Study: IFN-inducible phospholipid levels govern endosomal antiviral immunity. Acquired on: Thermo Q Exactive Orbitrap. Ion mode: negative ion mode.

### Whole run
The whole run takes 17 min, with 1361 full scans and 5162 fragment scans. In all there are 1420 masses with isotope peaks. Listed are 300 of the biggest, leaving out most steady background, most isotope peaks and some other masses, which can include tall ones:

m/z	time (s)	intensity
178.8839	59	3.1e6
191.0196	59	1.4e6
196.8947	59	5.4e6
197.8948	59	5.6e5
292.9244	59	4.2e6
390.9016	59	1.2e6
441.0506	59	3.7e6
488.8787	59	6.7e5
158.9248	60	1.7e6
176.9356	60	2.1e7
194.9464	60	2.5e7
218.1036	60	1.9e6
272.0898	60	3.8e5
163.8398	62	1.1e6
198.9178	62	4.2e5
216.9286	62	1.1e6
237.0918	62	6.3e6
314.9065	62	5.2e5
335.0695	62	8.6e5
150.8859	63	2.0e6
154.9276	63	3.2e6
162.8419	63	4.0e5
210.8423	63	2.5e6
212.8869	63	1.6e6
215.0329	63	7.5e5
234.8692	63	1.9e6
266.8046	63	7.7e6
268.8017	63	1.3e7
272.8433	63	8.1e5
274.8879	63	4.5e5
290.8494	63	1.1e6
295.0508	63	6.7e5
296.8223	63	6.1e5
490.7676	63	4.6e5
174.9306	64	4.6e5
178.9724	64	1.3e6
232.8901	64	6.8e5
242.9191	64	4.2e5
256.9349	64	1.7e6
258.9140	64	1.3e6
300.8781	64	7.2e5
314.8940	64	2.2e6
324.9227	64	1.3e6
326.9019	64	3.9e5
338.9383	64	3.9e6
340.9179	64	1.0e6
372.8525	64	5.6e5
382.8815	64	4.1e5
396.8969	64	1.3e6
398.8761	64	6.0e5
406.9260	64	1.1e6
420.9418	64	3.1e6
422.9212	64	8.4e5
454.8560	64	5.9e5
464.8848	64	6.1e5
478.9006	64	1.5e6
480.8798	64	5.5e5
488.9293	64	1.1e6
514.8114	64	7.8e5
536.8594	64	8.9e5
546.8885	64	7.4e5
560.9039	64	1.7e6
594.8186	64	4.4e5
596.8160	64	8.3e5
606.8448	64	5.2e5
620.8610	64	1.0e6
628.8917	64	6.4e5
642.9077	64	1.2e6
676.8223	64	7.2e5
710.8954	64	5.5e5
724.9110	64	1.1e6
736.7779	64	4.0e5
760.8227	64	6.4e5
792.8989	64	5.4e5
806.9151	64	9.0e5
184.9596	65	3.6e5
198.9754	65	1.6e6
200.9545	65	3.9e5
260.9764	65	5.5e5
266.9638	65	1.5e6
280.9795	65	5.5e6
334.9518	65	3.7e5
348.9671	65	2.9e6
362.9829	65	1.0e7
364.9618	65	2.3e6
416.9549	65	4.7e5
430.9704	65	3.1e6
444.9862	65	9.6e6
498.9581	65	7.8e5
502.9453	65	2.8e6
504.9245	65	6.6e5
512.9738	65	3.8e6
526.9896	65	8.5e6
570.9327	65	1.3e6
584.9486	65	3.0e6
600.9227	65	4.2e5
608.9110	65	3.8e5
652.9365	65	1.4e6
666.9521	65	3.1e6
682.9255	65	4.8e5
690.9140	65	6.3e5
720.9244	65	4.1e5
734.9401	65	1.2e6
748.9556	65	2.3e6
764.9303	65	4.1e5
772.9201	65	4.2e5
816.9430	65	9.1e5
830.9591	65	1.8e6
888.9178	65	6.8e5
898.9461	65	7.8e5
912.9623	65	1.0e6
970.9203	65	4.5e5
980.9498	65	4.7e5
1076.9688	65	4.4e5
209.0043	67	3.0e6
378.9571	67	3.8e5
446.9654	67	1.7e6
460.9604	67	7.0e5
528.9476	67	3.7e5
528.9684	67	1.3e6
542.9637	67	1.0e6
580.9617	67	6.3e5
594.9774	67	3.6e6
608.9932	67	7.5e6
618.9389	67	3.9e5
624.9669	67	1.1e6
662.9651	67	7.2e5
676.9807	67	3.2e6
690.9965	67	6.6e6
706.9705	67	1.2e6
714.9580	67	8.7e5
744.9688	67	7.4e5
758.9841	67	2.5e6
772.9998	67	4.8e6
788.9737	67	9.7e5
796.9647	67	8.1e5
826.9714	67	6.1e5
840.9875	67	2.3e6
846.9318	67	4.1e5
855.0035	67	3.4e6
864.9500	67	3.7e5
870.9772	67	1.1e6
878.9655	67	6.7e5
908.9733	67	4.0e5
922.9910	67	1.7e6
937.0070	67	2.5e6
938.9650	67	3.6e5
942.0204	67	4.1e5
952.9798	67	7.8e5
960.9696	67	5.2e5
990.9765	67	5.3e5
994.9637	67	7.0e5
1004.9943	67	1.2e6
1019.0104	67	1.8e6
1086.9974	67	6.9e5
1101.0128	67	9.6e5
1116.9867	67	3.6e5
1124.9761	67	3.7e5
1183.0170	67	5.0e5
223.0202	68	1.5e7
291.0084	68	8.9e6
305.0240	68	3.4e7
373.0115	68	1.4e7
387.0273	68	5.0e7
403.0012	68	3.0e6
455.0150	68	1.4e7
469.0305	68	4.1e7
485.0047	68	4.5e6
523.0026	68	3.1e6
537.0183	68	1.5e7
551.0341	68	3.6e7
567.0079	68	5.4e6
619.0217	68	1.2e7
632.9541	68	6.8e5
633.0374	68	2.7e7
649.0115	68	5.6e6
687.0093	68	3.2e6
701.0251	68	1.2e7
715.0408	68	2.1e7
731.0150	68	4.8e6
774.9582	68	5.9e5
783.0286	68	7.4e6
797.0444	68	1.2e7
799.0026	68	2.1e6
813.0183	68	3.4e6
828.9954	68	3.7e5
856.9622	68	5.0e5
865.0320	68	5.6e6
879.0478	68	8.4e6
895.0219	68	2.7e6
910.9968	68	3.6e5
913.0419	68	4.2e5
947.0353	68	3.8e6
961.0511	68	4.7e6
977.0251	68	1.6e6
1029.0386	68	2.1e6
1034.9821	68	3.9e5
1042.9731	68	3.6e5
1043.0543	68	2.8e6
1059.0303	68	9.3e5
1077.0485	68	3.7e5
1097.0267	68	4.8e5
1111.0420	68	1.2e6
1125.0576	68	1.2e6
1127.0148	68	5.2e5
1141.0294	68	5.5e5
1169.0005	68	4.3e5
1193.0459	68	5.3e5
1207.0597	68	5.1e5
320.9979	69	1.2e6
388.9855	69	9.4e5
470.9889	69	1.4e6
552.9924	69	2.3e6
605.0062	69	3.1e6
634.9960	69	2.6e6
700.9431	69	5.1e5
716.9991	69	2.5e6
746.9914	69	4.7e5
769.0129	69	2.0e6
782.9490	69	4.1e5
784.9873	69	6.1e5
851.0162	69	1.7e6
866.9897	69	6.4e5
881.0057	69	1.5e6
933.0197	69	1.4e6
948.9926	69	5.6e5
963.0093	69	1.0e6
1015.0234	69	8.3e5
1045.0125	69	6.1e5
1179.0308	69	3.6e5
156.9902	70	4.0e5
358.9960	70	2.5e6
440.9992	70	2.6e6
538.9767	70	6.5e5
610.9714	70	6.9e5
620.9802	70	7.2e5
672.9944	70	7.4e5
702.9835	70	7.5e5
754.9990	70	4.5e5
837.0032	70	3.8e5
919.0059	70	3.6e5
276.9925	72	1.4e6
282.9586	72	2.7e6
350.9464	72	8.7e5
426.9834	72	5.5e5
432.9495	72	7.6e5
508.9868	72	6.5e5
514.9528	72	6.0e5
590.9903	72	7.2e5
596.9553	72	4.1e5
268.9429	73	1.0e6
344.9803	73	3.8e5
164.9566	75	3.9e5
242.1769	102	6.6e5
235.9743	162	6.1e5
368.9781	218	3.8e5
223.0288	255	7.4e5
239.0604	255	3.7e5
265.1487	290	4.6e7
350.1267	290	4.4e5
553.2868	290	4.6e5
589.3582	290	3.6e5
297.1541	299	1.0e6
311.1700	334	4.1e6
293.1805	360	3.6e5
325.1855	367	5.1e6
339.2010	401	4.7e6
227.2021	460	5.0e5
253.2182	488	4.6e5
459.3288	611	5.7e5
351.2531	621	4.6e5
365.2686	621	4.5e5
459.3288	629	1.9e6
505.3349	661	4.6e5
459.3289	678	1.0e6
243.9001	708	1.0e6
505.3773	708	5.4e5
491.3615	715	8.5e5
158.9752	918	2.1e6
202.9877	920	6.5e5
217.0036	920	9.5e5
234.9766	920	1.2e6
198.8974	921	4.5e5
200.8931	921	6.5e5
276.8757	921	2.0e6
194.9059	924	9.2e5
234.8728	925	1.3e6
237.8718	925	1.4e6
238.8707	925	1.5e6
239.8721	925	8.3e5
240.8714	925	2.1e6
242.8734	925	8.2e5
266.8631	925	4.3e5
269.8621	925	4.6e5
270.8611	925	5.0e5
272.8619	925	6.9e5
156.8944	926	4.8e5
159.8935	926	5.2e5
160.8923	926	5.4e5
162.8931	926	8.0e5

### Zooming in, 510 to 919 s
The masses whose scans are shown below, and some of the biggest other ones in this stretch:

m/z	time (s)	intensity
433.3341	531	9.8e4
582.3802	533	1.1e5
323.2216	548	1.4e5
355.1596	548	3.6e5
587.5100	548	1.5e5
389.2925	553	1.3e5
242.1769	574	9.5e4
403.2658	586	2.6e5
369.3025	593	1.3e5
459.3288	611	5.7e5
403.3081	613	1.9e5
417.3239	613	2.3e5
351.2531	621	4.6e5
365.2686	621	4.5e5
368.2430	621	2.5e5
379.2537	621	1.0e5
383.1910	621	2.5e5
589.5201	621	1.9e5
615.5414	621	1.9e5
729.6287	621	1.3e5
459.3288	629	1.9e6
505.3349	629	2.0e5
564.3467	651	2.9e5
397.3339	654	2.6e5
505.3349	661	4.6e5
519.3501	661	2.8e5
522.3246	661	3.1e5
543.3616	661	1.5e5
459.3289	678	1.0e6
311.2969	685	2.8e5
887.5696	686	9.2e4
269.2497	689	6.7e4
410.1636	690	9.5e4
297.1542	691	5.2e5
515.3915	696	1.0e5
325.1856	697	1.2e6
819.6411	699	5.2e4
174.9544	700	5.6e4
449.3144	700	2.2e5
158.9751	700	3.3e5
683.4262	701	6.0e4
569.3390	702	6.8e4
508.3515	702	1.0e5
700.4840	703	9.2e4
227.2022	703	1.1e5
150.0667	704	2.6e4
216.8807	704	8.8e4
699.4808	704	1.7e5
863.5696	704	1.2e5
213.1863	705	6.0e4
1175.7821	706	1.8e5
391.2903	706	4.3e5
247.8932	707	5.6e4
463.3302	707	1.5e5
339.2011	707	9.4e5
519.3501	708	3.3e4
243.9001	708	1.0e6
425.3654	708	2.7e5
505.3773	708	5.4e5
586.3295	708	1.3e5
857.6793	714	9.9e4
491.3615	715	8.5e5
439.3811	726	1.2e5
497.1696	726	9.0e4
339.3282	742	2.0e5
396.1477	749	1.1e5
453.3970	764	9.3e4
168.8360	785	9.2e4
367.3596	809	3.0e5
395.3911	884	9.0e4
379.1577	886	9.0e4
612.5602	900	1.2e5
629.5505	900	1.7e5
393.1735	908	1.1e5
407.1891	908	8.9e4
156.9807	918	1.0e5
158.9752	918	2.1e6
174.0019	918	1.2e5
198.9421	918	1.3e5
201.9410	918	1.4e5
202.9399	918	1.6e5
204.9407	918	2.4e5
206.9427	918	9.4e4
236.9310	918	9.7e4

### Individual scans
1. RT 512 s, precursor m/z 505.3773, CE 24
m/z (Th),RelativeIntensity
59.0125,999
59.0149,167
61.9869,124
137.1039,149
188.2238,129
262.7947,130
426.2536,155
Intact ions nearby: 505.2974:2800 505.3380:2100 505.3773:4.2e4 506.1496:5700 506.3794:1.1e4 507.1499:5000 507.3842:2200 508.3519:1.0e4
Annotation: No confident match or formula.

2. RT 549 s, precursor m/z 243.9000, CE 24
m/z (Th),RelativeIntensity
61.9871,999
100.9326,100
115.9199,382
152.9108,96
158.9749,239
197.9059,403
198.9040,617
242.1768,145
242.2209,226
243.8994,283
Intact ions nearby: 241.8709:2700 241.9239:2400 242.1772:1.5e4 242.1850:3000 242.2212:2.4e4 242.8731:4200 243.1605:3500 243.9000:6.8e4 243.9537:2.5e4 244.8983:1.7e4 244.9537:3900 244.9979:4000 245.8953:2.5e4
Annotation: Likely inorganic or metal-containing ion. Estimated probability 0.80.

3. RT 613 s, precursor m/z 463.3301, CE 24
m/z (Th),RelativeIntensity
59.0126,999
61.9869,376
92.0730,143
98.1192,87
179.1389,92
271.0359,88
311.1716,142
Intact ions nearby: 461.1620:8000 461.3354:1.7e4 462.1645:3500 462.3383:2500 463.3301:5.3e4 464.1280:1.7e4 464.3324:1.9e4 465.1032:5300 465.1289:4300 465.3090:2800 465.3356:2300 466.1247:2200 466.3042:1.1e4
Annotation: Unknown.

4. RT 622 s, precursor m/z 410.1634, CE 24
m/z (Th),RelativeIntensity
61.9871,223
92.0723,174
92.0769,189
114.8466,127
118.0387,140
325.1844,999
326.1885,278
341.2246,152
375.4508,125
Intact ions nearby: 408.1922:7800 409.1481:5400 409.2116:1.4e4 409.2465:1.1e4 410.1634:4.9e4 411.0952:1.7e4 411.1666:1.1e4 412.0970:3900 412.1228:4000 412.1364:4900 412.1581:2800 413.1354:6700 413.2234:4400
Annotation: Ranked ion formulas (unconfirmed): C22H25N3O3P-, score 0.11.

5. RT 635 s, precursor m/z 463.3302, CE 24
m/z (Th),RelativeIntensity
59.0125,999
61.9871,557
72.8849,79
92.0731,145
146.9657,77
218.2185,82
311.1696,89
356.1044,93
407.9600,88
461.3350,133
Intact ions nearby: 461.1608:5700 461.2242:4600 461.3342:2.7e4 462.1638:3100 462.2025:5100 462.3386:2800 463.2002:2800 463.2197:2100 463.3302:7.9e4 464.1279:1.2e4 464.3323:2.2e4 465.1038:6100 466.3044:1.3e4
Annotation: Ranked ion formulas (unconfirmed): C25H43N4O4-, score 0.12.

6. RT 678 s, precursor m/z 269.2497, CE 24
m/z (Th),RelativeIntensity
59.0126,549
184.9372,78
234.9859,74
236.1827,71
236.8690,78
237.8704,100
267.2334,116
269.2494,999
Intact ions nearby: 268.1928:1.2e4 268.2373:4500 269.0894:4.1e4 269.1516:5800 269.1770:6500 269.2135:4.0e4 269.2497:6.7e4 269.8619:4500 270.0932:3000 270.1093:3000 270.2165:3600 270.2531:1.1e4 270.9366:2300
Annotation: Ion C17H33O2-, likely [M-H]- of C17H34O2; structure open. Estimated probability 0.79. The spectrum may be mixed.
Peaks:
59.0126: C2H3O2-
269.2494: precursor
Possible structures for C17H34O2 [M-H]- (probability):
17-hydroxyheptadecanal, O=CCCCCCCCCCCCCCCCCO, p=0.10
none of these, p=0.90

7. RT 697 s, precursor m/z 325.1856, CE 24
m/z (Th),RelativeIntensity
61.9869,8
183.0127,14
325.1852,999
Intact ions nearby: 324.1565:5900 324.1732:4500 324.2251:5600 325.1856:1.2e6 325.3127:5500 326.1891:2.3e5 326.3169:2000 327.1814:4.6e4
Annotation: Ion formula C18H29O3S-; adduct and structure open. Estimated probability 0.94. Likely class: Benzene and substituted derivatives.
Peaks:
183.0127: C8H7O3S-
325.1852: precursor

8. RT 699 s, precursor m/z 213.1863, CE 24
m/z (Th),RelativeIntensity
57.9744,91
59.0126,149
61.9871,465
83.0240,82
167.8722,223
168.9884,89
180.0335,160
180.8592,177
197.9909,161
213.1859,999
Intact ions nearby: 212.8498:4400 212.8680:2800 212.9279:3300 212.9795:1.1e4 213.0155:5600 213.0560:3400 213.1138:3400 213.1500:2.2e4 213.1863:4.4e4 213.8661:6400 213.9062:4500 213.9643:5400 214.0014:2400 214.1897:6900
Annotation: Unknown. The spectrum may be mixed.

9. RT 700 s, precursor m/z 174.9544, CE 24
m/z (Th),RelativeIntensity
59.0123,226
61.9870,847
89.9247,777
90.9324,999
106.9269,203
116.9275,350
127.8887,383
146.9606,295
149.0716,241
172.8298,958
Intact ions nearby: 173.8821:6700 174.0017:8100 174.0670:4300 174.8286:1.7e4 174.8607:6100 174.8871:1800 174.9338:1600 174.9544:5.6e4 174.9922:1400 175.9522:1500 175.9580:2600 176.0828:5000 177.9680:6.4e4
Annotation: Likely inorganic or metal-containing ion. Estimated probability 0.80.

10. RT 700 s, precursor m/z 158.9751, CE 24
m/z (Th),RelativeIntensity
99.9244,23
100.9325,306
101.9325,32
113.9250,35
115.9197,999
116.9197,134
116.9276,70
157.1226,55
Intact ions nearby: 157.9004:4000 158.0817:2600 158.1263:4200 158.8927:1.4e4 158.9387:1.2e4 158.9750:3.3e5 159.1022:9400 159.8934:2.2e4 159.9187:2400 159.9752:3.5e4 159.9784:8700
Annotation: Likely inorganic or metal-containing ion. Estimated probability 0.80.

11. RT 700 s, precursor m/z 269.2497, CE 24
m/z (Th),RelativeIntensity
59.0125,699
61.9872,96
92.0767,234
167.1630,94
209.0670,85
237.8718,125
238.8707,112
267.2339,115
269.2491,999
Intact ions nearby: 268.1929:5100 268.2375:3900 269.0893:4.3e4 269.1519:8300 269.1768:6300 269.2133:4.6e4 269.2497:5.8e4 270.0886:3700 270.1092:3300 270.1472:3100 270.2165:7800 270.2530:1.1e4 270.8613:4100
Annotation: Ion formula C17H33O2-; adduct and structure open. The spectrum may be mixed.

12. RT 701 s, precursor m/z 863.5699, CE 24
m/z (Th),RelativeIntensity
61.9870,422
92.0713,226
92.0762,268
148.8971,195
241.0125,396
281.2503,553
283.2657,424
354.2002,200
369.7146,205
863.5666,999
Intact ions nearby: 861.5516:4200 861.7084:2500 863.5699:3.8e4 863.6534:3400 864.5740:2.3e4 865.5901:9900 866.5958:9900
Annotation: The fragments point to phosphatidylinositol: PI 18:0_18:1, C45H85O13P, [M-H]-.
Peaks:
241.0125: C6H10O8P-
281.2503: C18H33O2-
283.2657: C18H35O2-
863.5666: precursor

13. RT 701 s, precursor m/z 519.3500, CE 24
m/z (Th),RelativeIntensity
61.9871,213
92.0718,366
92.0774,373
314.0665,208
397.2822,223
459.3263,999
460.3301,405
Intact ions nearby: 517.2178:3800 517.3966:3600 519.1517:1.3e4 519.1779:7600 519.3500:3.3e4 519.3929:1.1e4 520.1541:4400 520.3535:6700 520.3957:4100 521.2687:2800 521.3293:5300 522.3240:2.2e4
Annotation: Precursor loses C2H4O2 to 459.3263.

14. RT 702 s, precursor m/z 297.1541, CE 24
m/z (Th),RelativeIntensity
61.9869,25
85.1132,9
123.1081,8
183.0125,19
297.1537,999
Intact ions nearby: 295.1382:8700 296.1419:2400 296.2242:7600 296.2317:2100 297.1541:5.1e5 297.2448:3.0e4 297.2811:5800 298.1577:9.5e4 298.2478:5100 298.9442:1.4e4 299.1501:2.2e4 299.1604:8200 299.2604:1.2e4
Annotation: Ion formula C16H25O3S-; adduct and structure open. A better scan would help confirm this.

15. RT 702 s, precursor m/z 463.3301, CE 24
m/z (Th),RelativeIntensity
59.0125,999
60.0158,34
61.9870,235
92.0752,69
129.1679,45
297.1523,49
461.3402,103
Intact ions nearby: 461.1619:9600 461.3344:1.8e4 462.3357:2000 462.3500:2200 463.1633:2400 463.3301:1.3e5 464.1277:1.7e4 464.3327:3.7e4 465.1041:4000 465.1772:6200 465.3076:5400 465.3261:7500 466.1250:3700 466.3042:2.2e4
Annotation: Ranked ion formulas (unconfirmed): C24H47O8-, score 0.09.

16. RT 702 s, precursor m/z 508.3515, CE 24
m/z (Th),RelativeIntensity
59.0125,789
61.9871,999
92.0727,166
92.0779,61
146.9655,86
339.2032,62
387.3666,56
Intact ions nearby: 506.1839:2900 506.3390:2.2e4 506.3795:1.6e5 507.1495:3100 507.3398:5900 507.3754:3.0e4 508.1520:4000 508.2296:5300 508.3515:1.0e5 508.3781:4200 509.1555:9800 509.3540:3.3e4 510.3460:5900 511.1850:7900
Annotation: Ranked ion formulas (unconfirmed): C25H50NO9-, score 0.49.

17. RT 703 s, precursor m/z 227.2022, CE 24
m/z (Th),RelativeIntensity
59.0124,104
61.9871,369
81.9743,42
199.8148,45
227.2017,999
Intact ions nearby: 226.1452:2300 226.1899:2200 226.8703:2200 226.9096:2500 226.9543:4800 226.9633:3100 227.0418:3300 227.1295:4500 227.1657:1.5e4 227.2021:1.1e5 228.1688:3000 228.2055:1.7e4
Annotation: Best ion formula, uncertain: C14H27O2-.

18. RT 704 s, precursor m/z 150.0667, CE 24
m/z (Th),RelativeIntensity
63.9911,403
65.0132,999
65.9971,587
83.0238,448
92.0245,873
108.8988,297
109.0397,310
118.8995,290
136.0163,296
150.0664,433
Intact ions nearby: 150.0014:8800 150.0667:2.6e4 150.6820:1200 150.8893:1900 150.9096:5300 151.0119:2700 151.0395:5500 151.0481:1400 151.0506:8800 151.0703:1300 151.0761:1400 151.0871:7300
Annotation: Unknown.

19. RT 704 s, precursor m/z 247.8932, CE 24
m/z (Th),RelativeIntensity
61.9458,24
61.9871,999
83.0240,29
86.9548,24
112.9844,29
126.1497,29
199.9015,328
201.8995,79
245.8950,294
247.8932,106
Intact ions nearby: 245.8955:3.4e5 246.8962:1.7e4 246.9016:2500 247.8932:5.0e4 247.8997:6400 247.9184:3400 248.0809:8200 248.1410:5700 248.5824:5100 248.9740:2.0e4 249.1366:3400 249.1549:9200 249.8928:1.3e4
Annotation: Likely inorganic or metal-containing ion. Estimated probability 0.80.

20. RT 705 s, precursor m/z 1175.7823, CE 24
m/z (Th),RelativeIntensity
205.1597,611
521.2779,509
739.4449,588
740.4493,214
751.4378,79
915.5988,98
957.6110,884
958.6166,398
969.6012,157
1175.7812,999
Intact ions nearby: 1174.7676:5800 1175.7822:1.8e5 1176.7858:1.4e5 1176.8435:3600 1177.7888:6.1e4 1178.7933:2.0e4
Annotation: Formula C73H108O12, ion [M-H]-. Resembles Antioxidant 1010 (CC(C)(C)c1cc(CCC(=O)OCC(COC(=O)CCc2cc(C(C)(C)C)c(O)c(C(C)(C)C)c2)(COC(=O)CCc2cc(C(C)(C)C)c(O)c(C(C)(C)C)c2)COC(=O)CCc2cc(C(C)(C)C)c(O)c(C(C)(C)C)c2)cc(C(C)(C)C)c1O) but not peak for peak; possibly an isomer.
Peaks:
205.1597: C14H21O-
751.4378: C44H63O10-
915.5988: C56H83O10-
957.6110: C58H85O11-
1175.7812: precursor

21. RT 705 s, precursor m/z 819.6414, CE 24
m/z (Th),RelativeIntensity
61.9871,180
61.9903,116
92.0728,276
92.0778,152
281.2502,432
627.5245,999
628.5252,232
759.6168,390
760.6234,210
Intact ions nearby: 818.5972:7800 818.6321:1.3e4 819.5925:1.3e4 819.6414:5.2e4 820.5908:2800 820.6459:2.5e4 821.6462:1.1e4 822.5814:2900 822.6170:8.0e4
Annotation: Precursor loses C2H4O2 to 759.6168.

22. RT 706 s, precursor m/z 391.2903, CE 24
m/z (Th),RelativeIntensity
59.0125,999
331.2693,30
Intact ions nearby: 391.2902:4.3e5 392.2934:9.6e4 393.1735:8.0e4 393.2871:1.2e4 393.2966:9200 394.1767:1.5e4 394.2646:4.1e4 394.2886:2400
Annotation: Ranked ion formulas (unconfirmed): C21H43O4S-, score 0.21.

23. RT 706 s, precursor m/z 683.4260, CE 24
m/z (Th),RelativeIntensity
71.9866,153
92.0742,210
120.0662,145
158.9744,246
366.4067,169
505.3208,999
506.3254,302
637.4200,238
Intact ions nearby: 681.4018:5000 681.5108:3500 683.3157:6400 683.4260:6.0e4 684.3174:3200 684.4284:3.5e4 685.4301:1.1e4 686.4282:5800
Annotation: Precursor loses CH2O2 to 637.4200.

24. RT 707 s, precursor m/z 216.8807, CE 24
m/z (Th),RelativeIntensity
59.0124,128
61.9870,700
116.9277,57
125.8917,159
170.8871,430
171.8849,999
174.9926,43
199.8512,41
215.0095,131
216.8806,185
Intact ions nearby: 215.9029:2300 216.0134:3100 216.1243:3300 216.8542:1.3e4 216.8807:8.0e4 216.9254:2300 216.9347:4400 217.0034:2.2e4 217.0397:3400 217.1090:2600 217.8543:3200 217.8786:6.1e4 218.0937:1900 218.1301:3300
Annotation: Likely inorganic or metal-containing ion. Estimated probability 0.80.

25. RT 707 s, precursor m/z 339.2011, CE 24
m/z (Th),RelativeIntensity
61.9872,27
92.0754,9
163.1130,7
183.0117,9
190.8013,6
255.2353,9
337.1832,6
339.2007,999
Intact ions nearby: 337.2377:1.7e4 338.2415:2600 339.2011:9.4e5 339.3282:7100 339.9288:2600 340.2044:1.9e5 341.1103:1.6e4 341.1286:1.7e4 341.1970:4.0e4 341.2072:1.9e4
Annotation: Best ion formula, uncertain: C19H31O3S-.

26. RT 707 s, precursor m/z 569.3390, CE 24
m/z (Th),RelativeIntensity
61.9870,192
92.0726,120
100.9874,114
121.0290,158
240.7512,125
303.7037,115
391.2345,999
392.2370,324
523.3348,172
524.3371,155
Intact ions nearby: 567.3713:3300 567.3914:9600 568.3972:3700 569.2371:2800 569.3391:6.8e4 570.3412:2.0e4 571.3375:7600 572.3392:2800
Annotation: Ranked ion formulas (unconfirmed): C36H45N2O4-, score 0.41. Precursor loses CH2O2 to 523.3348.

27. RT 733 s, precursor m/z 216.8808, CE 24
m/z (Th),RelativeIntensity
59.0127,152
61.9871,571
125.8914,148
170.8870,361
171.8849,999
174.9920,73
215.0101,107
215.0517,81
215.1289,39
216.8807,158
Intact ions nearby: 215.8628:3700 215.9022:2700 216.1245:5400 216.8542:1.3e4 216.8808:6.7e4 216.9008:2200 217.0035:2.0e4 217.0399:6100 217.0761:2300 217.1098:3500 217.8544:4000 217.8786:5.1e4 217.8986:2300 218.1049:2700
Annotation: Likely inorganic or metal-containing ion. Estimated probability 0.80.

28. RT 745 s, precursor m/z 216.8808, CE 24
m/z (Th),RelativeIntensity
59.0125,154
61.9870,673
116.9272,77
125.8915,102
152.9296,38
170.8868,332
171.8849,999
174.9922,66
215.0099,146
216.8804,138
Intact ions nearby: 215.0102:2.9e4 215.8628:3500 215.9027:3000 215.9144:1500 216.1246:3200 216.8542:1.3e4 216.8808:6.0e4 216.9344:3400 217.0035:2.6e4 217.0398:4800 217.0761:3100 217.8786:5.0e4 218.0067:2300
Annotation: Likely inorganic or metal-containing ion. Estimated probability 0.80.

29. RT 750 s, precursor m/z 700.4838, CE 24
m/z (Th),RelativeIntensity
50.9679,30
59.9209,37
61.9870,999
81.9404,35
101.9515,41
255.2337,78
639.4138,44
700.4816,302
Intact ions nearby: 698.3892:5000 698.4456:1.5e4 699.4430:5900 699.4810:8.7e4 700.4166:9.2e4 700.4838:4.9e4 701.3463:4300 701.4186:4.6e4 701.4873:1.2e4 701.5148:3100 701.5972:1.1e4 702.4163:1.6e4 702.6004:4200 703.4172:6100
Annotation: Ranked ion formulas (unconfirmed): C41H66NO8-, score 0.10. The spectrum may be mixed.

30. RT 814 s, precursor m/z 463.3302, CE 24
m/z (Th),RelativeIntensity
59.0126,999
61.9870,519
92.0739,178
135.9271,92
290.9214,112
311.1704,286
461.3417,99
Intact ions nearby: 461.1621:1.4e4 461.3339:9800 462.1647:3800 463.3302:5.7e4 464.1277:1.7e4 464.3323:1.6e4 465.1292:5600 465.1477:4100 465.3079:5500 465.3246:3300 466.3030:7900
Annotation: Ranked ion formulas (unconfirmed): C25H43N4O4-, score 0.08.

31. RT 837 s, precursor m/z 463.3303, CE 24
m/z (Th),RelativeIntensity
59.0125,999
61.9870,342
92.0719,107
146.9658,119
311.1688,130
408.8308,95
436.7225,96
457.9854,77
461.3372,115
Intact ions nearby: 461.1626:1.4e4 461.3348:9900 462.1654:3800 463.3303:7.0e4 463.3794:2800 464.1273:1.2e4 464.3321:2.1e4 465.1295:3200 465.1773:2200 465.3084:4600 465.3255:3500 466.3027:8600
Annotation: Unknown.

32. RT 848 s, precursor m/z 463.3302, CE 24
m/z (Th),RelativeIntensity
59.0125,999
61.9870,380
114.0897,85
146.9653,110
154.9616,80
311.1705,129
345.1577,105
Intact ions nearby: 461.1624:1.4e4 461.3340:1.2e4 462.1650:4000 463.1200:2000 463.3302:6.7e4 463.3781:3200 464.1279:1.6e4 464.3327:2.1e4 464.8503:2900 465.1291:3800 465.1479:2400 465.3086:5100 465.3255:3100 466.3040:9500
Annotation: Ranked ion formulas (unconfirmed): C25H43N4O4-, score 0.09.

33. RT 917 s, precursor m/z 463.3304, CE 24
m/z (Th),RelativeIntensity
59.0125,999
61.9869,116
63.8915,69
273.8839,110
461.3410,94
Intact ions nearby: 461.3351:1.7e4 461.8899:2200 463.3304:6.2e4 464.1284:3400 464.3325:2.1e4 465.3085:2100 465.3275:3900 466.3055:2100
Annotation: Ranked ion formulas (unconfirmed): C24H47O8-, score 0.13.

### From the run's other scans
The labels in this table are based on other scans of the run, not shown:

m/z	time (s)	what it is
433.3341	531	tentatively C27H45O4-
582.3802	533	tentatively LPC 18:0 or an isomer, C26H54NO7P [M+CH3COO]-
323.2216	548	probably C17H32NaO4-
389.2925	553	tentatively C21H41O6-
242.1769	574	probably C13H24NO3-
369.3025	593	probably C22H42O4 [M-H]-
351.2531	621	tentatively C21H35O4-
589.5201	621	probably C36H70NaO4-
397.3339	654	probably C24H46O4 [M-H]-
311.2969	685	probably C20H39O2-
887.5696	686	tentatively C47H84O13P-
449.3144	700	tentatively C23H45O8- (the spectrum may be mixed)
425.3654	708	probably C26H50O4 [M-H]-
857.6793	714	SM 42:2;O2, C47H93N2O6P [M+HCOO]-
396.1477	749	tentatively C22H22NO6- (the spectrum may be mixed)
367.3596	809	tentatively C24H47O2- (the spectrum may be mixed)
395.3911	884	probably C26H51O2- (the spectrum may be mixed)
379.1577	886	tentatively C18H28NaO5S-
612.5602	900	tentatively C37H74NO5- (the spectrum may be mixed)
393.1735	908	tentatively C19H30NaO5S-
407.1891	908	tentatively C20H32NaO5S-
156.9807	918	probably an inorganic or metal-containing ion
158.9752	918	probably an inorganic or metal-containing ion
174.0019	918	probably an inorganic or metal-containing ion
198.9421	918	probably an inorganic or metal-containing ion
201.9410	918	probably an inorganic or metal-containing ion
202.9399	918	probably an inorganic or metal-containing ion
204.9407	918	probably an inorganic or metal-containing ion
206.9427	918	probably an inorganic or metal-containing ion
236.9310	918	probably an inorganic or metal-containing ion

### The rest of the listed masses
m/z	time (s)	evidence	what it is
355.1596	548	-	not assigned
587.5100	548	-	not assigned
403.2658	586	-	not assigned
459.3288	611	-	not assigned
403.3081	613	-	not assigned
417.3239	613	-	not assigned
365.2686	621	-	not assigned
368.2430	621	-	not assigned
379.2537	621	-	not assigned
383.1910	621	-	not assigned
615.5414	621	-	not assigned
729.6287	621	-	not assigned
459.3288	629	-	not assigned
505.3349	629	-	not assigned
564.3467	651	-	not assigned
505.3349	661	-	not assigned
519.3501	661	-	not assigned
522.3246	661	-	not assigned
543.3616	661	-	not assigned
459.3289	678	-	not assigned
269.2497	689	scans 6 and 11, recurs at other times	probably C17H34O2 [M-H]- (the spectrum may be mixed) (perhaps background, or a peak's tail)
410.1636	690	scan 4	not assigned
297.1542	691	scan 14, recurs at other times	probably C16H25O3S- (perhaps background, or a peak's tail)
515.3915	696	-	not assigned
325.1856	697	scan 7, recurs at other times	C18H29O3S- (perhaps background, or a peak's tail)
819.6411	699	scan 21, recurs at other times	not assigned (perhaps background, or a peak's tail)
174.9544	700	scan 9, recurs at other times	probably an inorganic or metal-containing ion (perhaps background, or a peak's tail)
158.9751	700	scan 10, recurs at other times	probably an inorganic or metal-containing ion (perhaps background, or a peak's tail)
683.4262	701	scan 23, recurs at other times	not assigned (perhaps background, or a peak's tail)
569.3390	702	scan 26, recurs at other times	not assigned (perhaps background, or a peak's tail)
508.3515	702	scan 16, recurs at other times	not assigned (perhaps background, or a peak's tail)
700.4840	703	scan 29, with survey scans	probably an isotope peak of 699.4808
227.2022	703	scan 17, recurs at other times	tentatively C14H27O2- (perhaps background, or a peak's tail)
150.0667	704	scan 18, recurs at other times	not assigned (perhaps background, or a peak's tail)
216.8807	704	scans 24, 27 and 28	probably an inorganic or metal-containing ion
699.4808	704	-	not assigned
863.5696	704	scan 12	PI 18:0_18:1, C45H85O13P [M-H]-
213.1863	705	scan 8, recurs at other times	not assigned (perhaps background, or a peak's tail)
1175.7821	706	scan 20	tentatively Antioxidant 1010 or an isomer, C73H108O12 [M-H]-, usually a lab contaminant
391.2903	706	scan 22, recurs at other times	not assigned (perhaps background, or a peak's tail)
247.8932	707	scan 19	probably an inorganic or metal-containing ion
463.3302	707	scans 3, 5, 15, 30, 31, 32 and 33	not assigned
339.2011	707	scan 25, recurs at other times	tentatively C19H31O3S- (perhaps background, or a peak's tail)
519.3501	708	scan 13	not assigned
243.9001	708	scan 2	probably an inorganic or metal-containing ion
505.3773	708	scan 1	not assigned
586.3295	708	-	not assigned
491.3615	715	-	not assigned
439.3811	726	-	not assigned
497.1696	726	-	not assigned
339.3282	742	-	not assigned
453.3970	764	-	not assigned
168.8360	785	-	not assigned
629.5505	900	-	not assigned